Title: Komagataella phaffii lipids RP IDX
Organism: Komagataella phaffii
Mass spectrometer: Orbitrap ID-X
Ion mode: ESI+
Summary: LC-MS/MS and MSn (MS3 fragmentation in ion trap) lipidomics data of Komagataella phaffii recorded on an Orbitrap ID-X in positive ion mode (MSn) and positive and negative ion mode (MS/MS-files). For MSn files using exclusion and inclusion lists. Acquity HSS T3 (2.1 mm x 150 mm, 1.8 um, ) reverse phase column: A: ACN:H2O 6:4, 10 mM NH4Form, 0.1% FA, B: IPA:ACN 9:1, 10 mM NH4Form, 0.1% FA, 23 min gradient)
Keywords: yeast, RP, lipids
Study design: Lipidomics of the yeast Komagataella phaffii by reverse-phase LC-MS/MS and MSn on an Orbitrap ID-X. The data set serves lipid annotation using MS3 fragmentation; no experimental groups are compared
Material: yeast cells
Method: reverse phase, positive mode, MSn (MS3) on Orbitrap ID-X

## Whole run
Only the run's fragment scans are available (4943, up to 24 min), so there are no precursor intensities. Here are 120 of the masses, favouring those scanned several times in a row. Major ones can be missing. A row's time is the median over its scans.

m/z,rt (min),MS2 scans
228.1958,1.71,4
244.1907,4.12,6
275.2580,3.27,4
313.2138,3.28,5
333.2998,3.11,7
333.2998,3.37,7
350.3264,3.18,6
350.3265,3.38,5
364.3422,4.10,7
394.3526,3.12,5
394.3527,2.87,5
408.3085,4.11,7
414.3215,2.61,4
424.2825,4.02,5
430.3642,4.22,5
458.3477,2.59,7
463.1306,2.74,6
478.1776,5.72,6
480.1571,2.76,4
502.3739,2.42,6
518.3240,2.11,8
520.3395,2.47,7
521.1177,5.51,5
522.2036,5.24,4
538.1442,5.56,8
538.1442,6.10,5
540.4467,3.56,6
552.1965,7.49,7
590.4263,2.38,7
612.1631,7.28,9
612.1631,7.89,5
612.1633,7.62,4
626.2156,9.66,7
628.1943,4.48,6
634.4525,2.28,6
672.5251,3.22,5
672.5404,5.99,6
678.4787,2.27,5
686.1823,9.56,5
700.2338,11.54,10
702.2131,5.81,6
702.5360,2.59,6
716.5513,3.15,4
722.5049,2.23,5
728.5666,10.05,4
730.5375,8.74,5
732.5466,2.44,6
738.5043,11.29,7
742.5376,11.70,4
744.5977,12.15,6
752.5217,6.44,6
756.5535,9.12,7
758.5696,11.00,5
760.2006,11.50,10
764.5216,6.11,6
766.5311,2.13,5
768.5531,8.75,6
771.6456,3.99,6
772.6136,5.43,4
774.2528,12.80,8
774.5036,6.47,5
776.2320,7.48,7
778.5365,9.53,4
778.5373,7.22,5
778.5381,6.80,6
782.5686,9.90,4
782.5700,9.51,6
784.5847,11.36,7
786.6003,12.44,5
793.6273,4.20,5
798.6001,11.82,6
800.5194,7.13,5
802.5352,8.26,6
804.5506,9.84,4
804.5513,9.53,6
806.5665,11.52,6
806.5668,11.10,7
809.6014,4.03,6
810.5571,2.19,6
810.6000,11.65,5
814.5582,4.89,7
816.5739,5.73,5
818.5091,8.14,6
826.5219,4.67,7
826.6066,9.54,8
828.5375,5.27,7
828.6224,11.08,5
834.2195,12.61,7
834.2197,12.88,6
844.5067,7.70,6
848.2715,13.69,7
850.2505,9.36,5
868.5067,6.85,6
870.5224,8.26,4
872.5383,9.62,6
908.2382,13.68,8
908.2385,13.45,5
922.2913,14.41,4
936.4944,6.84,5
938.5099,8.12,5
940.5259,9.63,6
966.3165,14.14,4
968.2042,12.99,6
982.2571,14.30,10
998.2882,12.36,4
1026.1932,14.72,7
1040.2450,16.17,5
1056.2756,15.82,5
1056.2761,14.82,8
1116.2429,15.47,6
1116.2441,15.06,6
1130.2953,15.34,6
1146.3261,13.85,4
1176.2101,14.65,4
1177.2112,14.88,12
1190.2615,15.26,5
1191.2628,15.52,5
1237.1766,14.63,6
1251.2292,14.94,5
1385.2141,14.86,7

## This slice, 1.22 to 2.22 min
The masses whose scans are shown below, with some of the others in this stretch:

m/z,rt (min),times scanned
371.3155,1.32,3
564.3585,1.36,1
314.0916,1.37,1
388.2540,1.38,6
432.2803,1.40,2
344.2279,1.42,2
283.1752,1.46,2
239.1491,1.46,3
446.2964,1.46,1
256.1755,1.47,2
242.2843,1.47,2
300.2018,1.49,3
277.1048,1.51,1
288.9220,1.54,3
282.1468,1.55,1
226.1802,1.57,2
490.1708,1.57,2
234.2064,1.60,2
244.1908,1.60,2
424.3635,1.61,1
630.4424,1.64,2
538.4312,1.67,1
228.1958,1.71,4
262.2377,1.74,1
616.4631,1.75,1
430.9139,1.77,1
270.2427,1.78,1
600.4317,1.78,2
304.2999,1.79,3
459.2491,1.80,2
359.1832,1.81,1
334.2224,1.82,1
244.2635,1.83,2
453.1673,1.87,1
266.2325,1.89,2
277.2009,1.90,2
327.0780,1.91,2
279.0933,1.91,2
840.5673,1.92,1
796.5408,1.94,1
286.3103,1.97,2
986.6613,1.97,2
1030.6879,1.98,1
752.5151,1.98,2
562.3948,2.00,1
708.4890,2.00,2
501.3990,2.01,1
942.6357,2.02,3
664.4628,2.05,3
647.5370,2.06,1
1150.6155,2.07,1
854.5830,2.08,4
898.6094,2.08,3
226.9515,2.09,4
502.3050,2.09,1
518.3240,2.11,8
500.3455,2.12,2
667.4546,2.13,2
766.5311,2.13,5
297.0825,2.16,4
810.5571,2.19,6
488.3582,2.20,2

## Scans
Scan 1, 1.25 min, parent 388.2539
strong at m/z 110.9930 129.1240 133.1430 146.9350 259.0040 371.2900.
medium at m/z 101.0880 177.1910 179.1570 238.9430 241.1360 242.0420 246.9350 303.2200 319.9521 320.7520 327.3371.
The ion is C16H38NO9+. A better scan would help confirm this. Some main peaks are unassigned, so the spectrum may be mixed.

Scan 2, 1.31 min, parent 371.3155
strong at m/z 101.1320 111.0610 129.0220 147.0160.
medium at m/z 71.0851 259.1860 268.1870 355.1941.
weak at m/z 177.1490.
The ion is C22H43O4+. A better scan would help confirm this. Some main peaks are unassigned, so the spectrum may be mixed.

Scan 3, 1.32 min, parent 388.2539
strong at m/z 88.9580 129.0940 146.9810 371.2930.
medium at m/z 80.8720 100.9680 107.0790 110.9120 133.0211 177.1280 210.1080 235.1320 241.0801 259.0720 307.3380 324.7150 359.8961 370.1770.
The ion is C16H38NO9+. A better scan would help confirm this. Some main peaks are unassigned, so the spectrum may be mixed.

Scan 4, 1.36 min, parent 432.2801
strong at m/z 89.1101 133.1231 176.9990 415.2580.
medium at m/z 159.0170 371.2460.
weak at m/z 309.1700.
The ion is C18H42NO10+. A better scan would help confirm this.

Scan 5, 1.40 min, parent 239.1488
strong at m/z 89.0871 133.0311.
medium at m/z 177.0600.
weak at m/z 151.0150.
The ion is C10H23O6+. A better scan would help confirm this. Some main peaks are unassigned, so the spectrum may be mixed.

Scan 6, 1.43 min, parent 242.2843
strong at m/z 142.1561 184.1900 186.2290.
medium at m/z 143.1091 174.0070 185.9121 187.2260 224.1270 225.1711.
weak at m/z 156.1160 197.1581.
Ion formula probably C16H36N+. A better scan would help confirm this. Some main peaks are unassigned, so the spectrum may be mixed.

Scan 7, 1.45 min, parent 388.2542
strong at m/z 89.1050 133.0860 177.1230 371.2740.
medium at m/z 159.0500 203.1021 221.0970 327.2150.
The ion is C16H38NO9+. A better scan would help confirm this. Some main peaks are unassigned, so the spectrum may be mixed.

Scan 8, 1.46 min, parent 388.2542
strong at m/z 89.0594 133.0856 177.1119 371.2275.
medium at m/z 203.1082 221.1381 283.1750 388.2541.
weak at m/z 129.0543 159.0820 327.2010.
[M+NH4]+ of C16H34O9, probably Octaethylene glycol, OCCOCCOCCOCCOCCOCCOCCOCCO. Likely class: Organooxygen compounds.
Possible structures for C16H34O9 [M+NH4]+ (probability):
  Octaethylene glycol, OCCOCCOCCOCCOCCOCCOCCOCCO, p=90%
  none of these, p=10%
Fragment ions:
  m/z 89.0594 C4H9O2+
  m/z 129.0543 C6H9O3+
  m/z 133.0856 C6H13O3+
  m/z 177.1119 C8H17O4+
  m/z 283.1750 C12H27O7+
  m/z 327.2010 C14H31O8+
  m/z 371.2275 C16H35O9+
  m/z 388.2541 precursor

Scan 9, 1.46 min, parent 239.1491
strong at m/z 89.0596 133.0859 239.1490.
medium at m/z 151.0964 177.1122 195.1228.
[M+H]+ of C10H22O6, probably pentaethylene glycol, OCCOCCOCCOCCOCCO. Likely class: Organooxygen compounds.
Possible structures for C10H22O6 [M+H]+ (probability):
  pentaethylene glycol, OCCOCCOCCOCCOCCO, p=90%
  none of these, p=10%
Fragment ions:
  m/z 89.0596 C4H9O2+
  m/z 133.0859 C6H13O3+
  m/z 151.0964 C6H15O4+
  m/z 177.1122 C8H17O4+
  m/z 195.1228 C8H19O5+
  m/z 239.1490 precursor

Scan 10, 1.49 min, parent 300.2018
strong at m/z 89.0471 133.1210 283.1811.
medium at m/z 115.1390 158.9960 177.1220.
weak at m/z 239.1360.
The ion is C12H30NO7+. A better scan would help confirm this.

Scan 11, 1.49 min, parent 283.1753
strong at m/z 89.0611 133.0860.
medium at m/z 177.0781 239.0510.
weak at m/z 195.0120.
The ion is C12H27O7+. A better scan would help confirm this.

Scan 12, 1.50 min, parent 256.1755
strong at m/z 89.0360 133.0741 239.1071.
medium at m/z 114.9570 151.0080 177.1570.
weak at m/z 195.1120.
The ion is C10H26NO6+. A better scan would help confirm this. Some main peaks are unassigned, so the spectrum may be mixed.

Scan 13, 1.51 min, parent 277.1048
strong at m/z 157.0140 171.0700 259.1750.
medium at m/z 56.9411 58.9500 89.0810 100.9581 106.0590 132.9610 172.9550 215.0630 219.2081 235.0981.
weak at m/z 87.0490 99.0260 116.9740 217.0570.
Ion formula probably C10H22KO6+. Another ion of the same compound would help confirm this.

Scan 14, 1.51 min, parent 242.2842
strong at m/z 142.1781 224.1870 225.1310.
Ion formula probably C16H36N+. Some main peaks are unassigned, so the spectrum may be mixed.

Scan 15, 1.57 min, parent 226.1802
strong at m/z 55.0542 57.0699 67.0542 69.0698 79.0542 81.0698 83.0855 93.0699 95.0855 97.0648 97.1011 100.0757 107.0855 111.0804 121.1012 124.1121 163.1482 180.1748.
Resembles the [M+H-H2O]+ spectrum of FA 13:1;O2 (m/z 227.1642); the precursor differs by +HN -O. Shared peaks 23, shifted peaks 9. Ion formula C13H24NO2+. Most simply O replaced by NH (such as acid to amide), position undetermined. Treat the relationship as a lead only.
Fragment ions:
  m/z 55.0542 C4H7+
  m/z 57.0699 C4H9+
  m/z 67.0542 C5H7+
  m/z 69.0698 C5H9+
  m/z 79.0542 C6H7+
  m/z 81.0698 C6H9+
  m/z 83.0855 C6H11+
  m/z 93.0699 C7H9+
  m/z 95.0855 C7H11+
  m/z 97.0648 C6H9O+
  m/z 97.1011 C7H13+
  m/z 100.0757 C5H10NO+
  m/z 107.0855 C8H11+
  m/z 111.0804 C7H11O+
  m/z 121.1012 C9H13+
  m/z 124.1121 C8H14N+
  m/z 163.1482 C12H19+
  m/z 180.1748 C12H22N+

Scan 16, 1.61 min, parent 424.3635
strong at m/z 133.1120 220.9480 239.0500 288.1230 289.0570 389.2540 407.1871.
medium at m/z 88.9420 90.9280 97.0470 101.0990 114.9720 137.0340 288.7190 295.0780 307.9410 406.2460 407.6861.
Ion formula probably C22H50NO6+. Another ion of the same compound would help confirm this. Some main peaks are unassigned, so the spectrum may be mixed.

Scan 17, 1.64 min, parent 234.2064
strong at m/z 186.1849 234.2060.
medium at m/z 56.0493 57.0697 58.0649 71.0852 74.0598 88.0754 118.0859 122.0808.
The ion is C12H28NO3+. Likely class: Organonitrogen compounds.
Fragment ions:
  m/z 56.0493 C3H6N+
  m/z 57.0697 C4H9+
  m/z 58.0649 C3H8N+
  m/z 71.0852 C5H11+
  m/z 74.0598 C3H8NO+
  m/z 88.0754 C4H10NO+
  m/z 118.0859 C5H12NO2+
  m/z 122.0808 C4H12NO3+
  m/z 186.1849 C11H24NO+
  m/z 234.2060 precursor

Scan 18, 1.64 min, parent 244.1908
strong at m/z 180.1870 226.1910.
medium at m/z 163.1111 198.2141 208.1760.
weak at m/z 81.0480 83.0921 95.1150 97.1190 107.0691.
The ion is C13H26NO3+. A better scan would help confirm this. Some main peaks are unassigned, so the spectrum may be mixed.

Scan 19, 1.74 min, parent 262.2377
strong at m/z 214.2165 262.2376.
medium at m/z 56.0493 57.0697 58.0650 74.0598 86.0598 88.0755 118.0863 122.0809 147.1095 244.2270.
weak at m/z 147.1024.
The ion is C14H32NO3+.
Fragment ions:
  m/z 56.0493 C3H6N+
  m/z 57.0697 C4H9+
  m/z 58.0650 C3H8N+
  m/z 74.0598 C3H8NO+
  m/z 86.0598 C4H8NO+
  m/z 88.0755 C4H10NO+
  m/z 118.0863 C5H12NO2+
  m/z 122.0809 C4H12NO3+
  m/z 214.2165 C13H28NO+
  m/z 244.2270 C14H30NO2+
  m/z 262.2376 precursor

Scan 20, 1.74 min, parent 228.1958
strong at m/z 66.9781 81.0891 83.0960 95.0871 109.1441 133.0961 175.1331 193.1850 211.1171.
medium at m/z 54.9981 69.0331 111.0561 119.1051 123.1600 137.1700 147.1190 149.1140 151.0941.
The ion is C13H26NO2+. A better scan would help confirm this. Some main peaks are unassigned, so the spectrum may be mixed.

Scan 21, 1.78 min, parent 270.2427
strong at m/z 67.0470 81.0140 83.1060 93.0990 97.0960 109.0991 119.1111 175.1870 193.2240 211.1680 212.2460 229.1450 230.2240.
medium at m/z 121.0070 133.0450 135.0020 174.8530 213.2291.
Ion formula probably C16H32NO2+. Some main peaks are unassigned, so the spectrum may be mixed.

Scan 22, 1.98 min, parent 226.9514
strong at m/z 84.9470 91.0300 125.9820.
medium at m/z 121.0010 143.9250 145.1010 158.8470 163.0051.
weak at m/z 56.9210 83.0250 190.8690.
Likely salt cluster ion. A better scan would help confirm this.

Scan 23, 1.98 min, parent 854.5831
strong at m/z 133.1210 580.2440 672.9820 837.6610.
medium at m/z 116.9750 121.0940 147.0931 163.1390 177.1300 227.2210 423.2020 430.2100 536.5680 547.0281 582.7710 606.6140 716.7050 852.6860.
Ion formula probably C43H84NO15+. A better scan would help confirm this.

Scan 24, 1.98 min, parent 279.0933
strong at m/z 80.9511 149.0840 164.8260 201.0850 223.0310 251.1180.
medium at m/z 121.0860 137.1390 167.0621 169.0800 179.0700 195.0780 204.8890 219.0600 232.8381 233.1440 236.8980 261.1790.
Neutral losses: C4H8 to 223.0310. By mass alone: 121.0860 C5H13O3+. No confident formula. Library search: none.

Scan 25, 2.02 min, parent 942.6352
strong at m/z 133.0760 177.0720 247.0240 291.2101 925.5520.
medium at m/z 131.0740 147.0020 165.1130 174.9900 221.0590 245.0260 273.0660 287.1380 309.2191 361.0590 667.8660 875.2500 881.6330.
By mass alone: 165.1130 C8H13N4+, 133.0760 C8H9N2+. No confident formula. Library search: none.

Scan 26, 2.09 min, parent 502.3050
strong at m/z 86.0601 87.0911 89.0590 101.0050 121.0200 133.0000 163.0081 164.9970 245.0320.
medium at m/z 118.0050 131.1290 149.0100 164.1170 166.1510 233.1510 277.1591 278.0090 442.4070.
By mass alone: 131.1290 C5H15N4+, 87.0911 C4H11N2+, 86.0601 C4H8NO+. No confident formula. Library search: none.

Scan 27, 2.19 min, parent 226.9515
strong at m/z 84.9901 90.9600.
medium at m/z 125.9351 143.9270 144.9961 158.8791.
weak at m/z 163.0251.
Likely salt cluster ion. A better scan would help confirm this.

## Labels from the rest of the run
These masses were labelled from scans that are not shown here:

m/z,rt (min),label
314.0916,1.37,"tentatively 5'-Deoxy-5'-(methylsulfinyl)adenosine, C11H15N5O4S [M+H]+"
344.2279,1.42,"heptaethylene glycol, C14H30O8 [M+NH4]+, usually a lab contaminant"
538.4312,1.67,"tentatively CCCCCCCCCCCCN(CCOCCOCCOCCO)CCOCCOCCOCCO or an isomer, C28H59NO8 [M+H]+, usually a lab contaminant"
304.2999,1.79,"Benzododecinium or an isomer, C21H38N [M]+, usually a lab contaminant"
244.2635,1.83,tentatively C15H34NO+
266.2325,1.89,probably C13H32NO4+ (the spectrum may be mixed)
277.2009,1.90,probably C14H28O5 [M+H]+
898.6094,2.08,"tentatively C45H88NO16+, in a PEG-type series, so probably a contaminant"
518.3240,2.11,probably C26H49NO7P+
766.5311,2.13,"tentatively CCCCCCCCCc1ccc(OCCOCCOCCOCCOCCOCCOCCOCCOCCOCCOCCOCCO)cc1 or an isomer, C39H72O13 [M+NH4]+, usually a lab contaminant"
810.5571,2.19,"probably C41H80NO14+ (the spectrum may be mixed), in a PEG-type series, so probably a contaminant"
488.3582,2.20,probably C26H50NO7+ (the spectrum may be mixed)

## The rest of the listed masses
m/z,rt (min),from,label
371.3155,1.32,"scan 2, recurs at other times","probably C22H43O4+ (the spectrum may be mixed) (perhaps background, or a peak's tail)"
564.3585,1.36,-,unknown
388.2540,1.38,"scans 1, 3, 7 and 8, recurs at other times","likely Octaethylene glycol, C16H34O9 [M+NH4]+, usually a lab contaminant (perhaps background, or a peak's tail)"
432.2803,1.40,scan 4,probably C18H42NO10+
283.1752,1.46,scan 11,probably C12H27O7+
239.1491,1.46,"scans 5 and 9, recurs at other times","likely pentaethylene glycol, C10H22O6 [M+H]+, usually a lab contaminant (perhaps background, or a peak's tail)"
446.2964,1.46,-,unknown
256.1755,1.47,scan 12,probably C10H26NO6+ (the spectrum may be mixed)
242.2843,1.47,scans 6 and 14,tentatively C16H36N+ (the spectrum may be mixed)
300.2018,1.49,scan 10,probably C12H30NO7+
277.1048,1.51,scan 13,tentatively C10H22KO6+
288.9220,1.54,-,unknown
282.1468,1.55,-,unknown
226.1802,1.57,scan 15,C13H24NO2+
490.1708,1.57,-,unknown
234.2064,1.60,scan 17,C12H28NO3+
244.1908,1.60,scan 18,probably C13H26NO3+ (the spectrum may be mixed)
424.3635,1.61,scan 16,tentatively C22H50NO6+ (the spectrum may be mixed)
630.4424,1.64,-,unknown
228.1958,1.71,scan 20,probably C13H26NO2+ (the spectrum may be mixed)
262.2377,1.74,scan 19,C14H32NO3+
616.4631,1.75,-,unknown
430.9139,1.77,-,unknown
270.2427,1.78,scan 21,tentatively C16H32NO2+ (the spectrum may be mixed)
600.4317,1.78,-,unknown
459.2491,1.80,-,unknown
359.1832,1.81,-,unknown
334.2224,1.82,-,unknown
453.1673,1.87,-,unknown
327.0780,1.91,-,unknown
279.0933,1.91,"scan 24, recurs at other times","unknown (perhaps background, or a peak's tail)"
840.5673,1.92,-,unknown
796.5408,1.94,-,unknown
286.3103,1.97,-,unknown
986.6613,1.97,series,"probably an ethoxylated polymer, in a series with steps of C2H4O"
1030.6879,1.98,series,"probably an ethoxylated polymer, in a series with steps of C2H4O"
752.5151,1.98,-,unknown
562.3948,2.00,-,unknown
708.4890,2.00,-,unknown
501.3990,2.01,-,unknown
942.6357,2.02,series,"probably an ethoxylated polymer, in a series with steps of C2H4O"
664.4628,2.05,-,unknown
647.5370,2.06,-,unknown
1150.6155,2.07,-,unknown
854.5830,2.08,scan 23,"tentatively C43H84NO15+, in a PEG-type series, so probably a contaminant"
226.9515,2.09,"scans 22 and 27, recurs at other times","probably a salt cluster ion (perhaps background, or a peak's tail)"
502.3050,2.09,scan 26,unknown
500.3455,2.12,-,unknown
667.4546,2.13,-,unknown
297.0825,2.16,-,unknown